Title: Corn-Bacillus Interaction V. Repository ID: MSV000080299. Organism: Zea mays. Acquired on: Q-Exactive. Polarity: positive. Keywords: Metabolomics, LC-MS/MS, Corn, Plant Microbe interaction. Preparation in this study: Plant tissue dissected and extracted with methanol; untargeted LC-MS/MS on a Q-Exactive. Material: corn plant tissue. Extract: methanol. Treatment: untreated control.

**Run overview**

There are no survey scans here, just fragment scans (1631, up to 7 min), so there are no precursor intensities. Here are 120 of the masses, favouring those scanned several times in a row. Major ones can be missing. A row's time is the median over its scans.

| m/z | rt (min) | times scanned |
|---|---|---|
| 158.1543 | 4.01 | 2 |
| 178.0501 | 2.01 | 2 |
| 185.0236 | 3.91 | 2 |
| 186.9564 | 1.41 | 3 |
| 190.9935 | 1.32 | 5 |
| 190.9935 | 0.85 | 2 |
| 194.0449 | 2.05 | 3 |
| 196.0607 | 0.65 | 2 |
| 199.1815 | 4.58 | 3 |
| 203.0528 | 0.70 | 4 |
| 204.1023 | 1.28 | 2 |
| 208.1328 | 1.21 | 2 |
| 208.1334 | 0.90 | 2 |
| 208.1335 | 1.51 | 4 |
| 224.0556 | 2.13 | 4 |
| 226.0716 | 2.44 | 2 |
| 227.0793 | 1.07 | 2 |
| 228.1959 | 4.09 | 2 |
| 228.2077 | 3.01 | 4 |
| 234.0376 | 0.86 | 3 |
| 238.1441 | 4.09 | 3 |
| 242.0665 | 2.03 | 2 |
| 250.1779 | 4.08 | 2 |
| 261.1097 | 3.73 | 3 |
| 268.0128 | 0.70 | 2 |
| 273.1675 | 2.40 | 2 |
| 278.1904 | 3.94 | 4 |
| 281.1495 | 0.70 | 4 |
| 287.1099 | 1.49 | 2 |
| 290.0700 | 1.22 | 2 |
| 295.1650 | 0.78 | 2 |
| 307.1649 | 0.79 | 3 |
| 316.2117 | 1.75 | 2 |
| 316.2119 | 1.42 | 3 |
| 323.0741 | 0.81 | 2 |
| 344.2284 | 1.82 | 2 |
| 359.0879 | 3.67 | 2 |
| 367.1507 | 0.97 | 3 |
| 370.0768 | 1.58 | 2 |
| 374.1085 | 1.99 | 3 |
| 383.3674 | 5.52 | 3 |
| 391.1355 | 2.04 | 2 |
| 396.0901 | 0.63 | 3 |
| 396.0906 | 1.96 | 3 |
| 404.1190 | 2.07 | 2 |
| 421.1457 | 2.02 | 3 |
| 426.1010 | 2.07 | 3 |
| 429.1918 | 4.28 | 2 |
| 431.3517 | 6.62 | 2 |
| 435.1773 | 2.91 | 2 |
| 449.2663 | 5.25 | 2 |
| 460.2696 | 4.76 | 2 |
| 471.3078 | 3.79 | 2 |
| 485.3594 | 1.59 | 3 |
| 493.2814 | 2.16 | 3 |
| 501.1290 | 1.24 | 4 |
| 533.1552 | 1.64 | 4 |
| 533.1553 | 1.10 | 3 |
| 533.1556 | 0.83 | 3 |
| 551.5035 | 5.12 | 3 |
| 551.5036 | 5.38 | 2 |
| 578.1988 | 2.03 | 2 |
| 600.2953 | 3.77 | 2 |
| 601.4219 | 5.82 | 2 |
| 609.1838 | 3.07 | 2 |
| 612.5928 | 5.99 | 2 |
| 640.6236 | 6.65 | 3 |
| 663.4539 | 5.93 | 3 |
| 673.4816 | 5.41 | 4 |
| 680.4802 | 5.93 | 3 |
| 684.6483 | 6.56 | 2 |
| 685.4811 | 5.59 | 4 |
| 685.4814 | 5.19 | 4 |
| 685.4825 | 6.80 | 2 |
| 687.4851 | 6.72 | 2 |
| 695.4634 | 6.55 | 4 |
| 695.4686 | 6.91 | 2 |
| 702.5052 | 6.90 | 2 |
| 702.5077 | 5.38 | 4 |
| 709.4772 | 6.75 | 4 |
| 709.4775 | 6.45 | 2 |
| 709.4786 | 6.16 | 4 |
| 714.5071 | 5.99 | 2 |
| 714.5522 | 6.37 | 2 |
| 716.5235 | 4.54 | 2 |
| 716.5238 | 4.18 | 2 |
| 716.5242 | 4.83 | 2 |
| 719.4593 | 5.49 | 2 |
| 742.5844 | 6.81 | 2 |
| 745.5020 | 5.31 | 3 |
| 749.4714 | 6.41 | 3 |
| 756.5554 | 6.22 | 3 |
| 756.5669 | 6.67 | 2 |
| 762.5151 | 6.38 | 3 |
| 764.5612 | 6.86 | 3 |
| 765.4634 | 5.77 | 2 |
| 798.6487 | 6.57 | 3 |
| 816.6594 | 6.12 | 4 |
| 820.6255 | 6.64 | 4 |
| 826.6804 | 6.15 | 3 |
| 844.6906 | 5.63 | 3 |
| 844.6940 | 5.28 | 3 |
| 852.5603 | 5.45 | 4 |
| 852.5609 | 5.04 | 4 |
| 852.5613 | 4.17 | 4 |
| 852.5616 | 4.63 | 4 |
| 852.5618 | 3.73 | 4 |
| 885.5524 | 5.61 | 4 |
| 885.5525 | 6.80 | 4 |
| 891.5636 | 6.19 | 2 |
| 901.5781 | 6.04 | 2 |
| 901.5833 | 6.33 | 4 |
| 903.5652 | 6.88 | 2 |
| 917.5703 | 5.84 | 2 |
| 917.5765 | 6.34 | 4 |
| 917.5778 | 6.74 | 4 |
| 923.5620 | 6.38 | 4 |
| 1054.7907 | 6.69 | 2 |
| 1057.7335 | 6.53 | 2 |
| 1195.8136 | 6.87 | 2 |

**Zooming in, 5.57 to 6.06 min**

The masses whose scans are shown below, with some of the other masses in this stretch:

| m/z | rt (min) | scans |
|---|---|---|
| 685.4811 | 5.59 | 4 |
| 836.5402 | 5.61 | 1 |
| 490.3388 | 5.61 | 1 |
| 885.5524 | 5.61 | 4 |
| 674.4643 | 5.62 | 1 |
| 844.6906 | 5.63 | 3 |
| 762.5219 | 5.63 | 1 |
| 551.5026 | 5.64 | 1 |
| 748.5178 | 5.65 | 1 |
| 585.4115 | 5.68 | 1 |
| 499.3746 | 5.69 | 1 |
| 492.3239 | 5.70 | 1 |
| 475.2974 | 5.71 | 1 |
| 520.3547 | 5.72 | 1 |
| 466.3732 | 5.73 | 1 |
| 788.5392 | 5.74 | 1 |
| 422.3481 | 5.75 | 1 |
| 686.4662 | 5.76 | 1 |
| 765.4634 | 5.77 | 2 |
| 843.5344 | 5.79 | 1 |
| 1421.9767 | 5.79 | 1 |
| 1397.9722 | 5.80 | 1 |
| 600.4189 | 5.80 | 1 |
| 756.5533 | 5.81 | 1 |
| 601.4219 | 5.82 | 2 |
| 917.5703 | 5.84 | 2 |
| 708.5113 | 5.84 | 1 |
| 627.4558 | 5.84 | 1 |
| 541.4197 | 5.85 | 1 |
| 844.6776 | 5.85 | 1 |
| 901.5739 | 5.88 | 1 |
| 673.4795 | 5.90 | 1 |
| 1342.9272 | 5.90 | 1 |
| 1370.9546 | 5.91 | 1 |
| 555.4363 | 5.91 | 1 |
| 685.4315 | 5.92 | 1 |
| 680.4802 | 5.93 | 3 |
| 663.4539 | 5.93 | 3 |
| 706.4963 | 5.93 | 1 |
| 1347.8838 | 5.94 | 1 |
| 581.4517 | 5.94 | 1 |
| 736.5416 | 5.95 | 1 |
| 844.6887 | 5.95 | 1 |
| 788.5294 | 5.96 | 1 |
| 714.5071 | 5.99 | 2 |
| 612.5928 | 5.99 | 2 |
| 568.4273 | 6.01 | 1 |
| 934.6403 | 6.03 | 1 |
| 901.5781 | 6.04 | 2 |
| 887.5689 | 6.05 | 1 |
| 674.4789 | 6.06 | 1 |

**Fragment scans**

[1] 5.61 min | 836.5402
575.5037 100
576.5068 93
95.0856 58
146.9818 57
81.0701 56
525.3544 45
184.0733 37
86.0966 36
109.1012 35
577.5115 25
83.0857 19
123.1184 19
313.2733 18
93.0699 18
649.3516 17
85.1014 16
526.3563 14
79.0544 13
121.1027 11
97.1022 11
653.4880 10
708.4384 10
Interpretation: Fragments with one fitting formula: 109.1012 C8H13+, 95.0856 C7H11+, 93.0699 C7H9+, 86.0966 C5H12N+, 85.1014 C6H13+, 83.0857 C6H11+, 81.0701 C6H9+, 79.0544 C6H7+. No confident formula. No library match.

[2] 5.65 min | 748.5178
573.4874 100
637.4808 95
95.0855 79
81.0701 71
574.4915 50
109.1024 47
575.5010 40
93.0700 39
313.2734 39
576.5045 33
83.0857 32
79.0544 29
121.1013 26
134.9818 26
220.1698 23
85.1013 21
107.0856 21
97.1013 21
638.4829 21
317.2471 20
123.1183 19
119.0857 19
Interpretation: Fragments with one fitting formula: 121.1013 C9H13+, 119.0857 C9H11+, 107.0856 C8H11+, 97.1013 C7H13+, 95.0855 C7H11+, 93.0700 C7H9+, 85.1013 C6H13+, 83.0857 C6H11+, 81.0701 C6H9+, 79.0544 C6H7+. No confident formula. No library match.

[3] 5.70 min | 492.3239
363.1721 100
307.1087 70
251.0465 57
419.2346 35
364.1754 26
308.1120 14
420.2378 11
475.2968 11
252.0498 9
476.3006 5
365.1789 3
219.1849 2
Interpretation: Tentatively bis(2,4-ditert-butylphenyl) hydrogen phosphate, CC(C)(C)c1ccc(OP(=O)(O)Oc2ccc(C(C)(C)C)cc2C(C)(C)C)c(C(C)(C)C)c1 (C28H43O4P, [M+NH4]+). Likely class: Organic phosphoric acids and derivatives.
Candidates for C28H43O4P [M+NH4]+, with the chance of each:
- bis(2,4-ditert-butylphenyl) hydrogen phosphate, CC(C)(C)c1ccc(OP(=O)(O)Oc2ccc(C(C)(C)C)cc2C(C)(C)C)c(C(C)(C)C)c1, p=0.64
- bis(2,6-ditert-butylphenyl) hydrogen phosphate, CC(C)(C)c1cccc(C(C)(C)C)c1OP(=O)(O)Oc1c(C(C)(C)C)cccc1C(C)(C)C, p=0.04
- bis(3,5-ditert-butylphenyl) hydrogen phosphate, CC(C)(C)c1cc(OP(=O)(O)Oc2cc(C(C)(C)C)cc(C(C)(C)C)c2)cc(C(C)(C)C)c1, p=0.03
- other, p=0.29
Annotated peaks:
- 251.0465 C12H12O4P+
- 307.1087 C16H20O4P+
- 363.1721 C20H28O4P+
- 419.2346 C24H36O4P+
- 475.2968 C28H44O4P+

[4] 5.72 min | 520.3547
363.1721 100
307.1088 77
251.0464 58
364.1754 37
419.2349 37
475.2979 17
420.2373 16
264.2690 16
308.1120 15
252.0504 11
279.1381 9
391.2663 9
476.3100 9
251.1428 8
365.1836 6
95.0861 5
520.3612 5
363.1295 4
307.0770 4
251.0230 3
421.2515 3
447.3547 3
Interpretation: Tentatively bis(2,4-ditert-butylphenyl) ethyl phosphate, CCOP(=O)(Oc1ccc(C(C)(C)C)cc1C(C)(C)C)Oc1ccc(C(C)(C)C)cc1C(C)(C)C (C30H47O4P, [M+NH4]+).
Candidates for C30H47O4P [M+NH4]+, with the chance of each:
- bis(2,4-ditert-butylphenyl) ethyl phosphate, CCOP(=O)(Oc1ccc(C(C)(C)C)cc1C(C)(C)C)Oc1ccc(C(C)(C)C)cc1C(C)(C)C, p=0.65
- other, p=0.35
Annotated peaks:
- 95.0861 C7H11+
- 251.0464 C12H12O4P+
- 251.1428 C18H19O+
- 264.2690 C18H34N+
- 307.1088 C16H20O4P+
- 363.1721 C20H28O4P+
- 419.2349 C24H36O4P+
- 475.2979 C28H44O4P+
- 520.3612 C30H51NO4P+ (precursor)

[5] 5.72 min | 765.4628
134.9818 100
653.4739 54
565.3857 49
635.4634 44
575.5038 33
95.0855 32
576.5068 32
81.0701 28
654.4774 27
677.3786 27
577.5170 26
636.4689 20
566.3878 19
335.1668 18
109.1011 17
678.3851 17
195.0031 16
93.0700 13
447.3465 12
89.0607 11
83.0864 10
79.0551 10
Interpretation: Fragments with one fitting formula: 109.1011 C8H13+, 95.0855 C7H11+, 93.0700 C7H9+, 89.0607 C4H9O2+, 83.0864 C6H11+, 81.0701 C6H9+, 79.0551 C6H7+. No confident formula. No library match.

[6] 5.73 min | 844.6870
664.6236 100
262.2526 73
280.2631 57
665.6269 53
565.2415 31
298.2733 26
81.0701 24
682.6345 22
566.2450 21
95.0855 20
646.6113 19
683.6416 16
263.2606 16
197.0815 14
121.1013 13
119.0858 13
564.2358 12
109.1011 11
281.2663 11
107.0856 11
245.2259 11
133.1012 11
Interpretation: Tentatively the lipid HexCer 42:1;O4 (C48H93NO10, [M+H]+).
Annotated peaks:
- 81.0701 C6H9+
- 95.0855 C7H11+
- 107.0856 C8H11+
- 109.1011 C8H13+
- 119.0858 C9H11+
- 121.1013 C9H13+
- 133.1012 C10H13+
- 197.0815 C10H13O4+
- 245.2259 C18H29+
- 262.2526 C18H32N+
- 280.2631 C18H34NO+
- 298.2733 C18H36NO2+
- 646.6113 C42H80NO3+
- 664.6236 C42H82NO4+
- 665.6269 C46H81O2+
- 682.6345 C42H84NO5+

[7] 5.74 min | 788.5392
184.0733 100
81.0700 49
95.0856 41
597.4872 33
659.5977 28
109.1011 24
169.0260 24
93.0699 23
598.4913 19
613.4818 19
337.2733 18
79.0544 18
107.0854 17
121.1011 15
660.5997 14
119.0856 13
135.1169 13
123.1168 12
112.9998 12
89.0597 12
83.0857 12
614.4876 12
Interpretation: Fragments with one fitting formula: 135.1169 C10H15+, 123.1168 C9H15+, 121.1011 C9H13+, 119.0856 C9H11+, 109.1011 C8H13+, 107.0854 C8H11+, 95.0856 C7H11+, 93.0699 C7H9+, 89.0597 C4H9O2+, 83.0857 C6H11+, 81.0700 C6H9+, 79.0544 C6H7+. No confident formula. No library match.

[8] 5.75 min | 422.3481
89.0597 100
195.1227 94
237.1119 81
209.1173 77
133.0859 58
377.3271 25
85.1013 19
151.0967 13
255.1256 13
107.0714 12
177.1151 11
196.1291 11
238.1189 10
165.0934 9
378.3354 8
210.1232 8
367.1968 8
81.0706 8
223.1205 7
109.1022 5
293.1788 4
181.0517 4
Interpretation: C22H48NO6+; most likely C22H44O6 as [M+NH4]+. No structure assigned.
Candidates for C22H44O6 [M+NH4]+, with the chance of each:
- 2-[2-[2-(2-hydroxyethoxy)ethoxy]ethoxy]ethyl tetradecanoate, CCCCCCCCCCCCCC(=O)OCCOCCOCCOCCO, p=0.38
- other, p=0.62
Annotated peaks:
- 81.0706 C6H9+
- 85.1013 C6H13+
- 109.1022 C8H13+
- 151.0967 C6H15O4+
- 177.1151 C11H15NO+•
- 195.1227 C8H19O5+
- 209.1173 C12H17O3+
- 377.3271 C21H45O5+

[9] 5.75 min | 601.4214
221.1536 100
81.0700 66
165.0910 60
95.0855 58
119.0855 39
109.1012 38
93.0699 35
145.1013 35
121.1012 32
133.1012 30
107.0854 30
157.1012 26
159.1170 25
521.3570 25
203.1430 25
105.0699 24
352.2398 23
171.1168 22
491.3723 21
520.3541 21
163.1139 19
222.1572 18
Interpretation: Fragments with one fitting formula: 171.1168 C13H15+, 159.1170 C12H15+, 157.1012 C12H13+, 145.1013 C11H13+, 133.1012 C10H13+, 121.1012 C9H13+, 119.0855 C9H11+, 109.1012 C8H13+, 107.0854 C8H11+, 105.0699 C8H9+, 95.0855 C7H11+, 93.0699 C7H9+, 81.0700 C6H9+. Tentative formulas, best first: C35H57N2O6+, score 0.29. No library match.

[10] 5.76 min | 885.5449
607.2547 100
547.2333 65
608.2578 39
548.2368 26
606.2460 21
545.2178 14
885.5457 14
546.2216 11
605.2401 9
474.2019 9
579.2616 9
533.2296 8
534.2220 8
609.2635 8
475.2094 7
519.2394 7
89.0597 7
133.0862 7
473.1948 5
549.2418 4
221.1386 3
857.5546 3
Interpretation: Fragments with one fitting formula: 133.0862 C6H13O3+, 89.0597 C4H9O2+. No confident formula. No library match.

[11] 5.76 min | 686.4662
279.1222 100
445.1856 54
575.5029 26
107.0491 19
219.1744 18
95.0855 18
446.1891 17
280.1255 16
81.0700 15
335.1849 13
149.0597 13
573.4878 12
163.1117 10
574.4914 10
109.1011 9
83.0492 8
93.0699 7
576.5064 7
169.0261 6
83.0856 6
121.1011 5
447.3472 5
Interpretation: Ion formula probably C40H64NO8+.
Candidates for C40H60O8 [M+NH4]+, with the chance of each:
- CC(C)(C)c1cc(CCC(=O)OCC2(COC(=O)CCc3cc(C(C)(C)C)c(O)c(C(C)(C)C)c3)COCOC2)cc(C(C)(C)C)c1O (in silico), p=0.15
- other, p=0.85
Annotated peaks:
- 81.0700 C6H9+
- 83.0492 C5H7O+
- 83.0856 C6H11+
- 93.0699 C7H9+
- 95.0855 C7H11+
- 107.0491 C7H7O+
- 109.1011 C8H13+
- 121.1011 C9H13+
- 149.0597 C9H9O2+
- 163.1117 C11H15O+
- 219.1744 C15H23O+
- 279.1222 C15H19O5+
- 335.1849 C19H27O5+
- 445.1856 C24H29O8+
- 447.3472 C28H47O4+

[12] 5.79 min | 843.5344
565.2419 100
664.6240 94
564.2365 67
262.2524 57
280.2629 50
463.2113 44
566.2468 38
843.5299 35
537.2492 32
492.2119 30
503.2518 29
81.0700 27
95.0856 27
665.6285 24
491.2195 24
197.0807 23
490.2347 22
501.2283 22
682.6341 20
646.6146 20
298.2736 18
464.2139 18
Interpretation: Fragments with one fitting formula: 95.0856 C7H11+, 81.0700 C6H9+. No confident formula. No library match.

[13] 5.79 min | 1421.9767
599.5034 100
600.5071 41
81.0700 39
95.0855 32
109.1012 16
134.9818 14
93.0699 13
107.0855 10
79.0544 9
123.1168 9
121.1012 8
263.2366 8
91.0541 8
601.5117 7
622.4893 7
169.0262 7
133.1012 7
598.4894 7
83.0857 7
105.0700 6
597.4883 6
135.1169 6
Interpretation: Ion formula probably C80H143O16P2+. Another ion of the same compound would help confirm this. Much of the strong signal is not assigned to this ion.

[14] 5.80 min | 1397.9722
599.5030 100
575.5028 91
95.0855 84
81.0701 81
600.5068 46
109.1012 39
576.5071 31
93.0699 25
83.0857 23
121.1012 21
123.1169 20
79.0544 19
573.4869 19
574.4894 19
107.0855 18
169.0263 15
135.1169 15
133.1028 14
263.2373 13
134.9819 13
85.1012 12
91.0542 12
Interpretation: Fragments with one fitting formula: 135.1169 C10H15+, 123.1169 C9H15+, 121.1012 C9H13+, 109.1012 C8H13+, 107.0855 C8H11+, 95.0855 C7H11+, 93.0699 C7H9+, 91.0542 C7H7+, 85.1012 C6H13+, 83.0857 C6H11+, 81.0701 C6H9+, 79.0544 C6H7+. No confident formula. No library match.

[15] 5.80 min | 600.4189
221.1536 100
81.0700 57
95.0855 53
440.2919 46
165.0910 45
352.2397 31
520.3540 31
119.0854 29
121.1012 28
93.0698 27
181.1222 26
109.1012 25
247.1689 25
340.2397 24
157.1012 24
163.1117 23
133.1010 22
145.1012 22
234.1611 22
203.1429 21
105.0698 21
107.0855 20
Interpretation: Fragments with one fitting formula: 157.1012 C12H13+, 145.1012 C11H13+, 133.1010 C10H13+, 121.1012 C9H13+, 119.0854 C9H11+, 109.1012 C8H13+, 107.0855 C8H11+, 105.0698 C8H9+, 95.0855 C7H11+, 93.0698 C7H9+, 81.0700 C6H9+. Tentative formulas, best first: C36H59NO4P+, score 0.10. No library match.

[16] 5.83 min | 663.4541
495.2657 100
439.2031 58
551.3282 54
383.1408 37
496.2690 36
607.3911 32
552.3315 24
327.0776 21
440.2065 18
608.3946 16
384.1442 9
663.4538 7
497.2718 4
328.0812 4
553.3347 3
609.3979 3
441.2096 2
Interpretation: Neutral formula C42H63O4P ([M+H]+); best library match Tris(2,4-di-tert-butylphenyl)phosphate, SMILES CC(C)(C)c1ccc(OP(=O)(Oc2ccc(C(C)(C)C)cc2C(C)(C)C)Oc2ccc(C(C)(C)C)cc2C(C)(C)C)c(C(C)(C)C)c1.
Annotated peaks:
- 327.0776 C18H16O4P+
- 383.1408 C22H24O4P+
- 439.2031 C26H32O4P+
- 495.2657 C30H40O4P+
- 551.3282 C34H48O4P+
- 607.3911 C38H56O4P+
- 663.4538 C42H64O4P+ (precursor)

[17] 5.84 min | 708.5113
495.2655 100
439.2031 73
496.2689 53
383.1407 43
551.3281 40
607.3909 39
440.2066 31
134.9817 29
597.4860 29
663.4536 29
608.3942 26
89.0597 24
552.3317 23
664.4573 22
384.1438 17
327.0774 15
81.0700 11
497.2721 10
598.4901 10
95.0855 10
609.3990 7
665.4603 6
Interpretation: Precursor loses C2H7N to 663.4536. Fragments with one fitting formula: 95.0855 C7H11+, 89.0597 C4H9O2+, 81.0700 C6H9+. Possible markers: 89.0597 (polyethylene glycol unit). Tentative formulas, best first: C37H76NO7P2+, score 0.17. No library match.

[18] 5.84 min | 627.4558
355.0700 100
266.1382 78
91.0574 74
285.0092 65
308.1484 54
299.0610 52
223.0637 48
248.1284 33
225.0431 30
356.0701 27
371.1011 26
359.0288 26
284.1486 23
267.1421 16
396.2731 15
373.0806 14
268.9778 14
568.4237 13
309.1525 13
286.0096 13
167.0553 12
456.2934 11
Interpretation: Likely siloxane background ion.

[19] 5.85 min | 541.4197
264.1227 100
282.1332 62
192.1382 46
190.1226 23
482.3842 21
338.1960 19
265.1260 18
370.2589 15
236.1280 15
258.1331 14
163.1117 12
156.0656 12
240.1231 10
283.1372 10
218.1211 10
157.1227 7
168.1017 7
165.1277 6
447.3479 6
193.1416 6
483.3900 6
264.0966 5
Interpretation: Fragments with one fitting formula: 165.1277 C11H17O+, 157.1227 C9H17O2+. No confident formula. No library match.

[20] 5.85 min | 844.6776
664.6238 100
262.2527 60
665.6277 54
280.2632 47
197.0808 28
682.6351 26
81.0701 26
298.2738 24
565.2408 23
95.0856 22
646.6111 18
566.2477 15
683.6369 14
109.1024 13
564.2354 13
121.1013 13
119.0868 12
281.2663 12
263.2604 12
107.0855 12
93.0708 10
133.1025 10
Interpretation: Fragments with one fitting formula: 121.1013 C9H13+, 107.0855 C8H11+, 95.0856 C7H11+, 93.0708 C7H9+, 81.0701 C6H9+. No confident formula. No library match.

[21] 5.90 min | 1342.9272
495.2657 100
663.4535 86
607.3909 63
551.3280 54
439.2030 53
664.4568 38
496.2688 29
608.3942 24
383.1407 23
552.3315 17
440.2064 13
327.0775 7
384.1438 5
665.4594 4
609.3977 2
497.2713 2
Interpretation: Comes out with scan 16, and the two masses fit one molecule, C42H63O4P, as [M+H]+ there and [2M+NH4]+ here. So this ion is probably C84H130NO8P2+.

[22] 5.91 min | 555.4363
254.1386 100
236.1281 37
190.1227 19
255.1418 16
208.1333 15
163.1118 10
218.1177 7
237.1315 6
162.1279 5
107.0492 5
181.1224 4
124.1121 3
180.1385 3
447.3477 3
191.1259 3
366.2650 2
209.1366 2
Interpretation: Ion formula probably C31H59N2O6+.
Annotated peaks:
- 107.0492 C7H7O+
- 162.1279 C11H16N+
- 163.1118 C11H15O+
- 190.1227 C12H16NO+
- 208.1333 C12H18NO2+
- 218.1177 C13H16NO2+
- 236.1281 C13H18NO3+
- 254.1386 C13H20NO4+

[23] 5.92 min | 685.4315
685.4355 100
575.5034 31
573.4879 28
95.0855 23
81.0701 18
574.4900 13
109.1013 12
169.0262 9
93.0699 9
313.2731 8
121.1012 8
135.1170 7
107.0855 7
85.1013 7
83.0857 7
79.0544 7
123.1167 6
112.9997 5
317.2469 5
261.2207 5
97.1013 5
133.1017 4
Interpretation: Ion formula probably C42H63NaO4P+. Another ion of the same compound would help confirm this.
Annotated peaks:
- 79.0544 C6H7+
- 81.0701 C6H9+
- 83.0857 C6H11+
- 85.1013 C6H13+
- 93.0699 C7H9+
- 95.0855 C7H11+
- 97.1013 C7H13+
- 107.0855 C8H11+
- 109.1013 C8H13+
- 121.1012 C9H13+
- 123.1167 C9H15+
- 133.1017 C10H13+
- 135.1170 C10H15+
- 261.2207 C18H29O+
- 685.4355 C42H63NaO4P+ (precursor)

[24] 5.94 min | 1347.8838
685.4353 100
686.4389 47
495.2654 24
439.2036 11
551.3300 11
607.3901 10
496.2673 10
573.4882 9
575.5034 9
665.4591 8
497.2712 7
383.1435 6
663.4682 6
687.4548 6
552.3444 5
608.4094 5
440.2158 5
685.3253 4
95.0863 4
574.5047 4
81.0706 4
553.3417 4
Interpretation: Comes out with scan 16, and together they fit one molecule, C42H63O4P, as [M+H]+ there and [2M+Na]+ here. The ion is then C84H126NaO8P2+.

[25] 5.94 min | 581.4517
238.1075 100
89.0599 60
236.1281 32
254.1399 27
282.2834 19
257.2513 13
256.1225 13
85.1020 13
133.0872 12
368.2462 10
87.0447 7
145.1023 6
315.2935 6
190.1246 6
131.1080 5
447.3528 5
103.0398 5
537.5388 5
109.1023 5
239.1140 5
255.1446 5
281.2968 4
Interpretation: Ion formula probably C36H62NaO4+. This spectrum alone may not be enough to confirm it. Much of the strong signal is not assigned to this ion.

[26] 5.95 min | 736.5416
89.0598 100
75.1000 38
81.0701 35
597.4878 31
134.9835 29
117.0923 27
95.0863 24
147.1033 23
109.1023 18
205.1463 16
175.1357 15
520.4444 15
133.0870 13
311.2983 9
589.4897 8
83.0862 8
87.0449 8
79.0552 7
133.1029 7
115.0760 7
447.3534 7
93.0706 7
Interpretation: Fragments with one fitting formula: 115.0760 C6H11O2+, 95.0863 C7H11+, 93.0706 C7H9+, 89.0598 C4H9O2+, 87.0449 C4H7O2+, 83.0862 C6H11+, 81.0701 C6H9+, 79.0552 C6H7+. Possible markers: 89.0598 (polyethylene glycol unit). No confident formula. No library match.

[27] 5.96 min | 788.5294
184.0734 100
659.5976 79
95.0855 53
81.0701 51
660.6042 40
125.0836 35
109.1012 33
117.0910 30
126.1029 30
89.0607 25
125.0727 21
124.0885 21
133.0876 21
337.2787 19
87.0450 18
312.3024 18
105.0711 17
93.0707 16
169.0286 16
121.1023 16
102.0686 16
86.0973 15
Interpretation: Fragments with one fitting formula: 109.1012 C8H13+, 95.0855 C7H11+, 93.0707 C7H9+, 86.0973 C5H12N+, 81.0701 C6H9+. No confident formula. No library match.

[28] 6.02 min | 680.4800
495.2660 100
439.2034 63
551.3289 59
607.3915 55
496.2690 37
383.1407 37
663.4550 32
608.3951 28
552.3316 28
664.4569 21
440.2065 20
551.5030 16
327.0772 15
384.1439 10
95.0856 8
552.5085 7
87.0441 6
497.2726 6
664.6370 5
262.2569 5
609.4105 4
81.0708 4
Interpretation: Elutes with scan 16, and the two masses fit one molecule, C42H63O4P, as [M+H]+ there and [M+NH4]+ here. Likely Tris(2,4-di-tert-butylphenyl)phosphate, CC(C)(C)c1ccc(OP(=O)(Oc2ccc(C(C)(C)C)cc2C(C)(C)C)Oc2ccc(C(C)(C)C)cc2C(C)(C)C)c(C(C)(C)C)c1 (C42H63O4P, [M+NH4]+).
Candidates for C42H63O4P [M+NH4]+, with the chance of each:
- Tris(2,4-di-tert-butylphenyl)phosphate, CC(C)(C)c1ccc(OP(=O)(Oc2ccc(C(C)(C)C)cc2C(C)(C)C)Oc2ccc(C(C)(C)C)cc2C(C)(C)C)c(C(C)(C)C)c1, p=0.84
- other, p=0.16
Annotated peaks:
- 81.0708 C6H9+
- 95.0856 C7H11+
- 327.0772 C18H16O4P+
- 383.1407 C22H24O4P+
- 439.2034 C26H32O4P+
- 495.2660 C30H40O4P+
- 551.3289 C34H48O4P+
- 607.3915 C38H56O4P+
- 663.4550 C42H64O4P+

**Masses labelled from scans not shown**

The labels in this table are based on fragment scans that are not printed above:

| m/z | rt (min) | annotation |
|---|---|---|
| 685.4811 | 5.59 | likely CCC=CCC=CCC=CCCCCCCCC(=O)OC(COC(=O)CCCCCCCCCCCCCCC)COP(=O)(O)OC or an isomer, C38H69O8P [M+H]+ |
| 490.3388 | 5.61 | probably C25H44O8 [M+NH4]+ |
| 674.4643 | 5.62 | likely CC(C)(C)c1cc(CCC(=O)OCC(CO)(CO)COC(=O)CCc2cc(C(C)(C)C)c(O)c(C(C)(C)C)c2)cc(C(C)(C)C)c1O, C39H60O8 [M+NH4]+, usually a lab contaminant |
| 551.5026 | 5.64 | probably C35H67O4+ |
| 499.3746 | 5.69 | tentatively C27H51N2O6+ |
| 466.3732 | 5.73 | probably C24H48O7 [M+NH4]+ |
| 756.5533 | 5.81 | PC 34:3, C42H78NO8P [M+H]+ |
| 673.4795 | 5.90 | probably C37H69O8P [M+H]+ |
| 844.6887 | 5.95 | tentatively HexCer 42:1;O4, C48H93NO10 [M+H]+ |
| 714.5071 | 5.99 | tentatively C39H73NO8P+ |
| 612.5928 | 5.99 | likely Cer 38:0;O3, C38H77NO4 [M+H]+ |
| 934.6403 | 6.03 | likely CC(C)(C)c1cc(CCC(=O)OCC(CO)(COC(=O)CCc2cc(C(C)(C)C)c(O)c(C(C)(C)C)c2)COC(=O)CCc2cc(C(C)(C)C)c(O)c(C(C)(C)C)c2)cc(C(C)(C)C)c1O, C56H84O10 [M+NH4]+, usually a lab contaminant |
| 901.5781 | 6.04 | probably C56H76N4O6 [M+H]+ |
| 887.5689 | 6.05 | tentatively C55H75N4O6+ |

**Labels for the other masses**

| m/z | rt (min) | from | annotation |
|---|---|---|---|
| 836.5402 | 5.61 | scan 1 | unlabelled |
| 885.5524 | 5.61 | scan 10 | unlabelled |
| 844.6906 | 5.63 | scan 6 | tentatively HexCer 42:1;O4, C48H93NO10 [M+H]+ |
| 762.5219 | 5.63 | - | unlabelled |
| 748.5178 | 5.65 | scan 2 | unlabelled |
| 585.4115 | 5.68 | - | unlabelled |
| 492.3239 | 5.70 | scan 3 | tentatively bis(2,4-ditert-butylphenyl) hydrogen phosphate, C28H43O4P [M+NH4]+, usually a lab contaminant |
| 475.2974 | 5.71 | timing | probably [M+H]+ of the molecule that gives 492.3239 (C28H43O4P), usually a lab contaminant |
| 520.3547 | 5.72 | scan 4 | tentatively bis(2,4-ditert-butylphenyl) ethyl phosphate, C30H47O4P [M+NH4]+, usually a lab contaminant |
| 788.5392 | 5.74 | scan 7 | unlabelled |
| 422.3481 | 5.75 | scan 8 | probably C22H44O6 [M+NH4]+ |
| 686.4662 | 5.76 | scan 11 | tentatively C40H64NO8+ |
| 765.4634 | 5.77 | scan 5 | unlabelled |
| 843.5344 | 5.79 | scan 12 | unlabelled |
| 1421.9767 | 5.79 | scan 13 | tentatively C80H143O16P2+ (the spectrum may be mixed) |
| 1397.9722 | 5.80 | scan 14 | unlabelled |
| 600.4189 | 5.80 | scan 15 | unlabelled |
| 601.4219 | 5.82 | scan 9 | unlabelled |
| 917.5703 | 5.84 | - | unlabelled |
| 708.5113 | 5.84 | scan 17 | unlabelled |
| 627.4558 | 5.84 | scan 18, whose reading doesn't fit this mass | unlabelled |
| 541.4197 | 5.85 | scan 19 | unlabelled |
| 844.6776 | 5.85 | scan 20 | unlabelled |
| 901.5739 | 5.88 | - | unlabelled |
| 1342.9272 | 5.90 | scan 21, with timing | probably [2M+NH4]+ of the molecule that gives 663.4539 (putatively Tris(2,4-di-tert-butylphenyl)phosphate), usually a lab contaminant |
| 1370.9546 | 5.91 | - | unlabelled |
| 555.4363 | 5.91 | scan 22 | tentatively C31H59N2O6+ |
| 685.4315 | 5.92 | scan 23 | tentatively C42H63NaO4P+ |
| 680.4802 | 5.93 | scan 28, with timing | probably [M+NH4]+ of the molecule that gives 663.4539 (putatively Tris(2,4-di-tert-butylphenyl)phosphate), usually a lab contaminant |
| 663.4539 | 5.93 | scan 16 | putatively Tris(2,4-di-tert-butylphenyl)phosphate, C42H63O4P [M+H]+, usually a lab contaminant |
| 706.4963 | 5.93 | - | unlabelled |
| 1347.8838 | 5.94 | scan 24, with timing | probably [2M+Na]+ of the molecule that gives 663.4539 (putatively Tris(2,4-di-tert-butylphenyl)phosphate), usually a lab contaminant |
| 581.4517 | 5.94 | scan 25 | tentatively C36H62NaO4+ (the spectrum may be mixed) |
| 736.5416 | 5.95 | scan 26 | unlabelled |
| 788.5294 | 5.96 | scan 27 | unlabelled |
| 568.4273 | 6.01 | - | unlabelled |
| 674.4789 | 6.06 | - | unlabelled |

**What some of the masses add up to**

- At 5.70 min, 2 masses probably come from one molecule, tentatively bis(2,4-ditert-butylphenyl) hydrogen phosphate (C28H43O4P), usually a lab contaminant: 492.3239 [M+NH4]+ and 475.2974 [M+H]+.
- At 5.93 min, 4 masses probably come from one molecule, putatively Tris(2,4-di-tert-butylphenyl)phosphate (C42H63O4P), usually a lab contaminant: 663.4539 [M+H]+, 680.4802 [M+NH4]+, 1347.8838 [2M+Na]+ and 1342.9272 [2M+NH4]+.